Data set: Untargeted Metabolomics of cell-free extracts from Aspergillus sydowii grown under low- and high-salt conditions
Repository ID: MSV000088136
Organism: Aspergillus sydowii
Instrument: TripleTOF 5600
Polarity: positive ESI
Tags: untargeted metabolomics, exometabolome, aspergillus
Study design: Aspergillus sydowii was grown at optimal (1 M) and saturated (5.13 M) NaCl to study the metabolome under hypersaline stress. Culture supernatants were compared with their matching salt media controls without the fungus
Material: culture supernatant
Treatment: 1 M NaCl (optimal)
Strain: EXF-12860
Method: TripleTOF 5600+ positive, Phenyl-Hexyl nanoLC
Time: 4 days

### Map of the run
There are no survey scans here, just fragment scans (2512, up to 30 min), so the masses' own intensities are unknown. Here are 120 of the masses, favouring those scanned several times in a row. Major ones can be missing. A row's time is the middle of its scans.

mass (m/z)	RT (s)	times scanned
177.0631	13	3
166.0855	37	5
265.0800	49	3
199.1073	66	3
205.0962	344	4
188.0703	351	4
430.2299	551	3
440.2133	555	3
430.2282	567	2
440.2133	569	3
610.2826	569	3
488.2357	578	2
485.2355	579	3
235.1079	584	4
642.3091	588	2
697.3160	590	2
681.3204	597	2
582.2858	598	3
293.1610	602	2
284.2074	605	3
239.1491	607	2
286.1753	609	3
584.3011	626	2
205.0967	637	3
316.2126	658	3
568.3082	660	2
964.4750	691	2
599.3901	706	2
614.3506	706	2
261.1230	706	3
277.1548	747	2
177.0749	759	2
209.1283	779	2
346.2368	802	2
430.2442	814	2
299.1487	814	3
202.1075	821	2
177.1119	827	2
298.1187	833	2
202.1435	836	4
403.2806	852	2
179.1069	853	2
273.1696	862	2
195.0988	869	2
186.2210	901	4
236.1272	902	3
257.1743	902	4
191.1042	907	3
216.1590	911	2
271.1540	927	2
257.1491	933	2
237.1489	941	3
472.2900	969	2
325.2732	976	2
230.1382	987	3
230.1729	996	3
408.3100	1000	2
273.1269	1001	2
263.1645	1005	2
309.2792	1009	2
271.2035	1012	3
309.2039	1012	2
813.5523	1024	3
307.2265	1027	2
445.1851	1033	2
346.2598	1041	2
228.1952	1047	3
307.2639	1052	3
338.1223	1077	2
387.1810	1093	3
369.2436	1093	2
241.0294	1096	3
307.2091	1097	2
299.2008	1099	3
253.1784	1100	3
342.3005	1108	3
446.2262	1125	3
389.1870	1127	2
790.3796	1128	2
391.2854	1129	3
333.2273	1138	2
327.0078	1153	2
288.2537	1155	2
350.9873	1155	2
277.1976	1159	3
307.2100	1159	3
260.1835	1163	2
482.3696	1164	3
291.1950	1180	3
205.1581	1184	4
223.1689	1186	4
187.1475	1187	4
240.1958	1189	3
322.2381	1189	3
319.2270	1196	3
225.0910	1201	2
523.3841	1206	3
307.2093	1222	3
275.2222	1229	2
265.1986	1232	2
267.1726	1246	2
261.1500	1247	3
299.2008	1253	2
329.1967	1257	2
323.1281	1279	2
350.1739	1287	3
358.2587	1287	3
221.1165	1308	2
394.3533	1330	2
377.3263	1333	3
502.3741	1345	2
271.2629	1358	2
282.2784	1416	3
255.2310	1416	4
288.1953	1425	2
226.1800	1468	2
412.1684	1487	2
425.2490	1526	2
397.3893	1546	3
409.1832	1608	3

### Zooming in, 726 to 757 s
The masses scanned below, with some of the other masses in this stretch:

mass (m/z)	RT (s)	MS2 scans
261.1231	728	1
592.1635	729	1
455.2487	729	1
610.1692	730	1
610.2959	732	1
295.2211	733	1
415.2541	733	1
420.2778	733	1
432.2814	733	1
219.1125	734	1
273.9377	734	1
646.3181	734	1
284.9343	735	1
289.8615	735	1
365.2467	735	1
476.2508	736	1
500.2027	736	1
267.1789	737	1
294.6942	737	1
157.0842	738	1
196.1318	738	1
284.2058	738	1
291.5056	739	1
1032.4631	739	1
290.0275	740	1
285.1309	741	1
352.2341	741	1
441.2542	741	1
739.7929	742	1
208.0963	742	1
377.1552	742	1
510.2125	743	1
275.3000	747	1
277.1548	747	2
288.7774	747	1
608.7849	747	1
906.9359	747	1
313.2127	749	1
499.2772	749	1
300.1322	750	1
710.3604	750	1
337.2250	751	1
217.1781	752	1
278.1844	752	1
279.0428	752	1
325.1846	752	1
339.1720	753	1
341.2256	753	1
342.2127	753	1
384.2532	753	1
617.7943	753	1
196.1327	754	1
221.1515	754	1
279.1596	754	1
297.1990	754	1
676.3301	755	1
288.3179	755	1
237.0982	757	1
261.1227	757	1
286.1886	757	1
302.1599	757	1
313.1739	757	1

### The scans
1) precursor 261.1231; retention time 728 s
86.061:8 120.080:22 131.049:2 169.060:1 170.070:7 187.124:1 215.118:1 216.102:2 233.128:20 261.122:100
Formula C14H16N2O3, ion [M+H]+. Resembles cyclo(Phe-4-Hyp) (O=C1NC(Cc2ccccc2)C(=O)N2CC(O)CC12) but not peak for peak; possibly an isomer.
Fragment ions:
- 120.080 = C8H10N+
- 131.049 = C9H7O+
- 187.124 = C12H15N2+ loss of C2H2O3
- 215.118 = C13H15N2O+ loss of CH2O2
- 233.128 = C13H17N2O2+ loss of CO
- 261.122 = precursor

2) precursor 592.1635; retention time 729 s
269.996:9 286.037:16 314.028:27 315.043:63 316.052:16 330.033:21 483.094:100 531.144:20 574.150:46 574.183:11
Precursor loses H2O to 574.150. Ranked ion formulas (unconfirmed): C25H31NNaO14+, score 0.68. Top candidate: [M+Na]+ of C25H31NO14. If C25H31NNaO14+: fragments: 574.150 C25H29NNaO13+, 531.144 C24H28NaO12+, 330.033 C8H12NO13+.

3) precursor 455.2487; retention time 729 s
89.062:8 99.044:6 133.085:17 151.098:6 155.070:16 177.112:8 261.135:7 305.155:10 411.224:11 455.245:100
C20H39O11+; most likely C20H38O11 as [M+H]+. No structure assigned.

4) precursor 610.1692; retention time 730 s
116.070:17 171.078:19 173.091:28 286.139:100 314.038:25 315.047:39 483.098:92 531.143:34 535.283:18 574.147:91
Precursor loses 2 H2O to 574.147. By mass alone: 116.070 C5H10NO2+.

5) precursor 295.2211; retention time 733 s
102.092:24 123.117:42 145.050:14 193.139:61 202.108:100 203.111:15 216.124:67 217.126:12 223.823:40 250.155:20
By mass alone: 123.117 C9H15+.

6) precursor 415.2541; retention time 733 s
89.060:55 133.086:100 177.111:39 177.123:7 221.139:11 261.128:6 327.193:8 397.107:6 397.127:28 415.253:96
[M+H]+ of C18H38O10, probably Nonaethylene glycol, OCCOCCOCCOCCOCCOCCOCCOCCOCCO. Estimated probability 0.81. Likely class: Organooxygen compounds.
Possible structures for C18H38O10 [M+H]+ (probability):
- Nonaethylene glycol, OCCOCCOCCOCCOCCOCCOCCOCCOCCO 0.81
- something else 0.19
Fragment ions:
- 89.060 = C4H9O2+ (piece *CCOCCO)
- 133.086 = C6H13O3+ (piece *CCOCCOCCO)
- 177.111 = C8H17O4+ (piece *CCOCCOCCOCCO)
- 221.139 = C10H21O5+ (piece *CCOCCOCCOCCOCCO)
- 415.253 = precursor

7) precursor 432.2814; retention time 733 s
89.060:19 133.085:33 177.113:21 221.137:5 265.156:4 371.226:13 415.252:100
Comes out with scan 6, and together they fit one molecule, C18H38O10, as [M+H]+ there and [M+NH4]+ here. [M+NH4]+ of C18H38O10, probably Nonaethylene glycol, OCCOCCOCCOCCOCCOCCOCCOCCOCCO. Estimated probability 0.85.
Possible structures for C18H38O10 [M+NH4]+ (probability):
- Nonaethylene glycol, OCCOCCOCCOCCOCCOCCOCCOCCOCCO 0.85
- something else 0.15
Fragment ions:
- 89.060 = C4H9O2+ (piece *CCOCCO)
- 133.085 = C6H13O3+ (piece *CCOCCOCCO)
- 177.113 = C8H17O4+ (piece *CCOCCOCCOCCO)
- 221.137 = C10H21O5+ (piece *CCOCCOCCOCCOCCO)
- 371.226 = C16H35O9+ (piece *OCCOCCOCCOCCOCCOCCOCCOCCO)
- 415.252 = C18H39O10+ loss of NH3

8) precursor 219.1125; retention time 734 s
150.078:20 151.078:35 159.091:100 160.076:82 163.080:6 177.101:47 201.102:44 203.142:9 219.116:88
Ion C12H15N2O2+; neutral C12H14N2O2, RDBE 7; structure open.
Fragment ions:
- 159.091 = C10H11N2+ loss of C2H4O2
- 160.076 = C10H10NO+ loss of C2H5NO
- 177.101 = C10H13N2O+ loss of C2H2O
- 201.102 = C12H13N2O+ loss of H2O

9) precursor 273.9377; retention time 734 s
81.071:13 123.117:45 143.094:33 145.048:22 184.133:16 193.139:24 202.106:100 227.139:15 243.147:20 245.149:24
Not annotated.

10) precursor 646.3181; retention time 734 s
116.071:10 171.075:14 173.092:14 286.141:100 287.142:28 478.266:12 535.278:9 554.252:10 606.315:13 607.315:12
By mass alone: 116.071 C5H10NO2+.

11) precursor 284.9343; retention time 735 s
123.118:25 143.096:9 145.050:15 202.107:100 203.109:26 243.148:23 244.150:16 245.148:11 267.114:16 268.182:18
Unknown.

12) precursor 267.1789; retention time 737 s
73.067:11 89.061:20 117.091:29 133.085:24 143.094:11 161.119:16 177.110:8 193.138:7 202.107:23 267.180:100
C12H27O6+; most likely C12H26O6 as [M+H]+. No structure assigned.

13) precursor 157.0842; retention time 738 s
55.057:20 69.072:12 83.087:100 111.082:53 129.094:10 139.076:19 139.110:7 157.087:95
Best ion formula, uncertain: C8H13O3+. This ion alone may not settle the call.

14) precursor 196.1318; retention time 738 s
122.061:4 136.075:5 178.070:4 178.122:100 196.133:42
Composition C11H18NO2+; not identified further. Estimated probability 1.00.
Fragment ions:
- 122.061 = C7H8NO+ loss of C4H10O
- 136.075 = C8H10NO+ loss of C3H8O
- 178.122 = C11H16NO+ loss of H2O
- 196.133 = precursor

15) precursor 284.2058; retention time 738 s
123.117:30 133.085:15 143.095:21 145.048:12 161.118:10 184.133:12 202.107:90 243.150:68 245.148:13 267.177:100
Comes out with scan 12, and together they fit one molecule, C12H26O6, as [M+H]+ there and [M+NH4]+ here. That would make the ion C12H30NO6+.

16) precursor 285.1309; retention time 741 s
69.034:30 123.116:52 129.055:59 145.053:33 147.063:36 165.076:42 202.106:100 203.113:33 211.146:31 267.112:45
No confident match or formula.

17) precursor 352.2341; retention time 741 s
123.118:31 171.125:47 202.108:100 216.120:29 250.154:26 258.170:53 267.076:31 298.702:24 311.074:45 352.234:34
By mass alone: 123.118 C9H15+.

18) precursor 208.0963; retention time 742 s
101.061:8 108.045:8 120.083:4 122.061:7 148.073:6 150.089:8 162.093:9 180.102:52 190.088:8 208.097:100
Composition C11H14NO3+; not identified further. Estimated probability 1.00.
Fragment ions:
- 101.061 = C5H9O2+
- 108.045 = C6H6NO+
- 122.061 = C7H8NO+ loss of C4H6O2
- 162.093 = C10H12NO+ loss of CH2O2
- 180.102 = C10H14NO2+ loss of CO
- 190.088 = C11H12NO2+ loss of H2O
- 208.097 = precursor

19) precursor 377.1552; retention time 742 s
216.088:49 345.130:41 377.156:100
Best ion formula, uncertain: C16H21N6O5+. This scan alone may not settle the call. Estimated probability 0.71.
Possible structures for C16H20N6O5 [M+H]+ (probability):
- COC(=O)NC(CCc1c(C)nc2n(C)c3nc[nH]c3c(=O)n12)C(=O)OC 0.29
- something else 0.71
Fragment ions:
- 345.130 = C15H17N6O4+ loss of CH4O
- 377.156 = precursor

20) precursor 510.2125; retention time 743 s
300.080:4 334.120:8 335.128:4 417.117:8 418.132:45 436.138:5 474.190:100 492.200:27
Best ion formula, uncertain: C28H32NO8+. Estimated probability 0.57.
Fragment ions:
- 335.128 = C21H19O4+
- 436.138 = C24H22NO7+ loss of C4H10O
- 474.190 = C28H28NO6+ loss of 2 H2O
- 492.200 = C28H30NO7+ loss of H2O

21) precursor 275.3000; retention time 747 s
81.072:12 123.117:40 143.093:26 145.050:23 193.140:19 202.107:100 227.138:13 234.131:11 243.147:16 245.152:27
Not annotated.

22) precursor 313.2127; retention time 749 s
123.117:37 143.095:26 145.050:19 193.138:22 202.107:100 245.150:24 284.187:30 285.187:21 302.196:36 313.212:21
Precursor loses C5H8 to 245.150.

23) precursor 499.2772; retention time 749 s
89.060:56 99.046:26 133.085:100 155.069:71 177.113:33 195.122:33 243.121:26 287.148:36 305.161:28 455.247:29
By mass alone: 99.046 C5H7O2+, 89.060 C4H9O2+. Commonly read as 89.060 (polyethylene glycol unit), though other structures fit.

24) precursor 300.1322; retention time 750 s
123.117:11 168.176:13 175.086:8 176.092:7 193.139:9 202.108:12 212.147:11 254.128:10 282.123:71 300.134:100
Best ion formula, uncertain: C16H18N3O3+. This scan alone may not settle the call. Estimated probability 0.68.
Fragment ions:
- 175.086 = C10H11N2O+
- 254.128 = C15H16N3O+ loss of CH2O2
- 282.123 = C16H16N3O2+ loss of H2O
- 300.134 = precursor

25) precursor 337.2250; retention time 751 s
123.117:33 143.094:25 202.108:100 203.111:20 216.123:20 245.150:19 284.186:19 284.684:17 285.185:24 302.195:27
By mass alone: 123.117 C9H15+.

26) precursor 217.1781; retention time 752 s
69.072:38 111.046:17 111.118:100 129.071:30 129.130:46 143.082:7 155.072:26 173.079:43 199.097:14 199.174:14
C12H25O3+; most likely C12H24O3 as [M+H]+. No structure assigned.

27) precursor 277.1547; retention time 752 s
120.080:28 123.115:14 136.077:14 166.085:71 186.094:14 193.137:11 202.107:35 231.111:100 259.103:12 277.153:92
[M+H]+ of C15H20N2O3; a weak lead is Cyclo(Tyr-Leu), CC(C)CC1NC(=O)C(Cc2ccc(O)cc2)NC1=O or something close to it. This scan alone may not settle the call. Estimated probability 0.52.
Possible structures for C15H20N2O3 [M+H]+ (probability):
- Cyclo(Tyr-Leu), CC(C)CC1NC(=O)C(Cc2ccc(O)cc2)NC1=O 0.17
- CCC(C)C1NC(=O)C(Cc2ccc(O)cc2)NC1=O 0.13
- something else 0.70
Fragment ions:
- 120.080 = C8H10N+
- 136.077 = C8H10NO+
- 166.085 = C9H12NO2+
- 231.111 = C13H15N2O2+ loss of C2H6O
- 277.153 = precursor

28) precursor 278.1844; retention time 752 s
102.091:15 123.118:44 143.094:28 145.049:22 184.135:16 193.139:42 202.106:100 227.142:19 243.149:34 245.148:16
Precursor loses H2O + NH3 to 243.149. By mass alone: 123.118 C9H15+.

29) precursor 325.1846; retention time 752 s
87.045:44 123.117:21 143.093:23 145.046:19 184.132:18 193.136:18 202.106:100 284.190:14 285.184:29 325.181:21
By mass alone: 123.117 C9H15+, 87.045 C4H7O2+.

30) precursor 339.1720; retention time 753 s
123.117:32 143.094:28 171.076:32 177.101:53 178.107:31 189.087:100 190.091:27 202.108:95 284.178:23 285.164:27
By mass alone: 123.117 C9H15+.

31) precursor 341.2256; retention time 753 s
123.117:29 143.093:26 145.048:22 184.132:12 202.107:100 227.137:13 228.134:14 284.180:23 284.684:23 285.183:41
Unassigned.

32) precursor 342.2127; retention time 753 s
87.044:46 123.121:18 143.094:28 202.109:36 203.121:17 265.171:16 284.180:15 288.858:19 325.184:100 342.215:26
Precursor loses NH3 to 325.184. By mass alone: 87.044 C4H7O2+.

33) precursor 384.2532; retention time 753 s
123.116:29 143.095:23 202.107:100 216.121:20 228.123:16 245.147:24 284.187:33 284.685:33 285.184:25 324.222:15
Unassigned.

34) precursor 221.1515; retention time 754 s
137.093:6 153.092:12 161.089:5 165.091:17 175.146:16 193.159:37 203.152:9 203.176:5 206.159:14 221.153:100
C14H21O2+; most likely C14H20O2 as [M+H]+. No structure assigned. This scan alone may not settle the call. Estimated probability 0.80.
Possible structures for C14H20O2 [M+H]+ (probability):
- 2,6-Di-tert-butyl-1,4-benzoquinone, CC(C)(C)C1=CC(=O)C=C(C(C)(C)C)C1=O 0.24
- 3,5-Di-tert-butyl-o-benzoquinone, CC(C)(C)C1=CC(=O)C(=O)C(C(C)(C)C)=C1 0.08
- CC(C)(C)C1=CC(=O)C(C(C)(C)C)=CC1=O 0.05
- something else 0.63
Fragment ions:
- 153.092 = C9H13O2+ loss of C5H8
- 165.091 = C10H13O2+ loss of C4H8
- 193.159 = C13H21O+ loss of CO
- 221.153 = precursor

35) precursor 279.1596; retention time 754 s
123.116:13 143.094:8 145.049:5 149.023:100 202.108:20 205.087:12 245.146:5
[M+H]+ of C16H22O4; a weak lead is Dibutyl phthalate, CCCCOC(=O)c1ccccc1C(=O)OCCCC or something close to it. Estimated probability 0.56.
Possible structures for C16H22O4 [M+H]+ (probability):
- Dibutyl phthalate, CCCCOC(=O)c1ccccc1C(=O)OCCCC 0.26
- Butyl isobutyl phthalate, CCCCOC(=O)c1ccccc1C(=O)OCC(C)C 0.10
- something else 0.64
Fragment ions:
- 123.116 = C9H15+
- 145.049 = C6H9O4+
- 149.023 = C8H5O3+
- 205.087 = C12H13O3+ loss of C4H10O

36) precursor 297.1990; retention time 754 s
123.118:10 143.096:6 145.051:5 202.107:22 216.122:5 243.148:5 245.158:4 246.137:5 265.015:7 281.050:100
Reads as siloxane background ion. Estimated probability 0.95.

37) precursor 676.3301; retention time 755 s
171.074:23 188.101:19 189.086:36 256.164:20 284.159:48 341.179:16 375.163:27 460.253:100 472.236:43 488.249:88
C31H46N7O10+; most likely C31H45N7O10 as [M+H]+. No structure assigned. Estimated probability 0.96.
Fragment ions:
- 189.086 = C7H13N2O4+

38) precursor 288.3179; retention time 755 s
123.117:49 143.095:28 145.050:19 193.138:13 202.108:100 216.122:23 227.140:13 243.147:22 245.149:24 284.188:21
Not annotated.

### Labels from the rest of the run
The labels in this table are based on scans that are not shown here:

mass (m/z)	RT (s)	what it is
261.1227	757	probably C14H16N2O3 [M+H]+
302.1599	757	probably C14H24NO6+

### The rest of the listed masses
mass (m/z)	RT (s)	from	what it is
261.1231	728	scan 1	tentatively cyclo(Phe-4-Hyp) or an isomer, C14H16N2O3 [M+H]+
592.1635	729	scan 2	unknown
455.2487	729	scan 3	probably C20H38O11 [M+H]+
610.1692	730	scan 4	unknown
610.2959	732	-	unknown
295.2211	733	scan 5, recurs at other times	unknown (perhaps background, or a peak's tail)
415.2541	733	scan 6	likely Nonaethylene glycol, C18H38O10 [M+H]+, usually a lab contaminant
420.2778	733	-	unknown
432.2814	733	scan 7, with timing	probably [M+NH4]+ of the molecule that gives 415.2541 (likely Nonaethylene glycol), usually a lab contaminant
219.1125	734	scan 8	C12H15N2O2+
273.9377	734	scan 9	unknown
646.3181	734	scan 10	unknown
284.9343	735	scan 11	unknown
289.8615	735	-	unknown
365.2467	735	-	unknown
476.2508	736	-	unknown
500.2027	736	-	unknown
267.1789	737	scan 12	probably C12H26O6 [M+H]+
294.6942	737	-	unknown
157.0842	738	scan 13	tentatively C8H13O3+
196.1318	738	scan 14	C11H18NO2+
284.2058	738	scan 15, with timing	probably [M+NH4]+ of the molecule that gives 267.1789 (C12H26O6)
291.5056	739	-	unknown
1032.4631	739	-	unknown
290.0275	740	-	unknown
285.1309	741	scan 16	unknown
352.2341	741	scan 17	unknown
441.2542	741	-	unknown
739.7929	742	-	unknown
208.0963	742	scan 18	C11H14NO3+
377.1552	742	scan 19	tentatively C16H21N6O5+
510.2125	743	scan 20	tentatively C28H32NO8+
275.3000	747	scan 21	unknown
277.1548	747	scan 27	tentatively Cyclo(Tyr-Leu) or an isomer, C15H20N2O3 [M+H]+
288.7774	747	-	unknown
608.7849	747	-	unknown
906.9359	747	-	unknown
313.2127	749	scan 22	unknown
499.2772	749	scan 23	unknown
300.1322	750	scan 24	tentatively C16H18N3O3+
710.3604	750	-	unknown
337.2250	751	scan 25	unknown
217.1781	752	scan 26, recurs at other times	probably C12H24O3 [M+H]+ (perhaps background, or a peak's tail)
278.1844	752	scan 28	unknown
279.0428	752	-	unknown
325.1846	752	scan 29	unknown
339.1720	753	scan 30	unknown
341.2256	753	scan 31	unknown
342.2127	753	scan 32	unknown
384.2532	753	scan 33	unknown
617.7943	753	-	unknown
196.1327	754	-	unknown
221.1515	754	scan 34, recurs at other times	probably C14H20O2 [M+H]+ (perhaps background, or a peak's tail)
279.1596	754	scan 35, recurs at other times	tentatively Dibutyl phthalate or an isomer, C16H22O4 [M+H]+, usually a lab contaminant (perhaps background, or a peak's tail)
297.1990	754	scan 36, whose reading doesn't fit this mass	unknown
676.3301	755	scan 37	probably C31H45N7O10 [M+H]+
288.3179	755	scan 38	unknown
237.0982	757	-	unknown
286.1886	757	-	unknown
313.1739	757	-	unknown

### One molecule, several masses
- At 733 s, 2 masses probably come from one molecule, likely Nonaethylene glycol (C18H38O10), usually a lab contaminant: 415.2541 [M+H]+ and 432.2814 [M+NH4]+.
- At 737 s, 2 masses probably come from one molecule, C12H26O6: 267.1789 [M+H]+ and 284.2058 [M+NH4]+.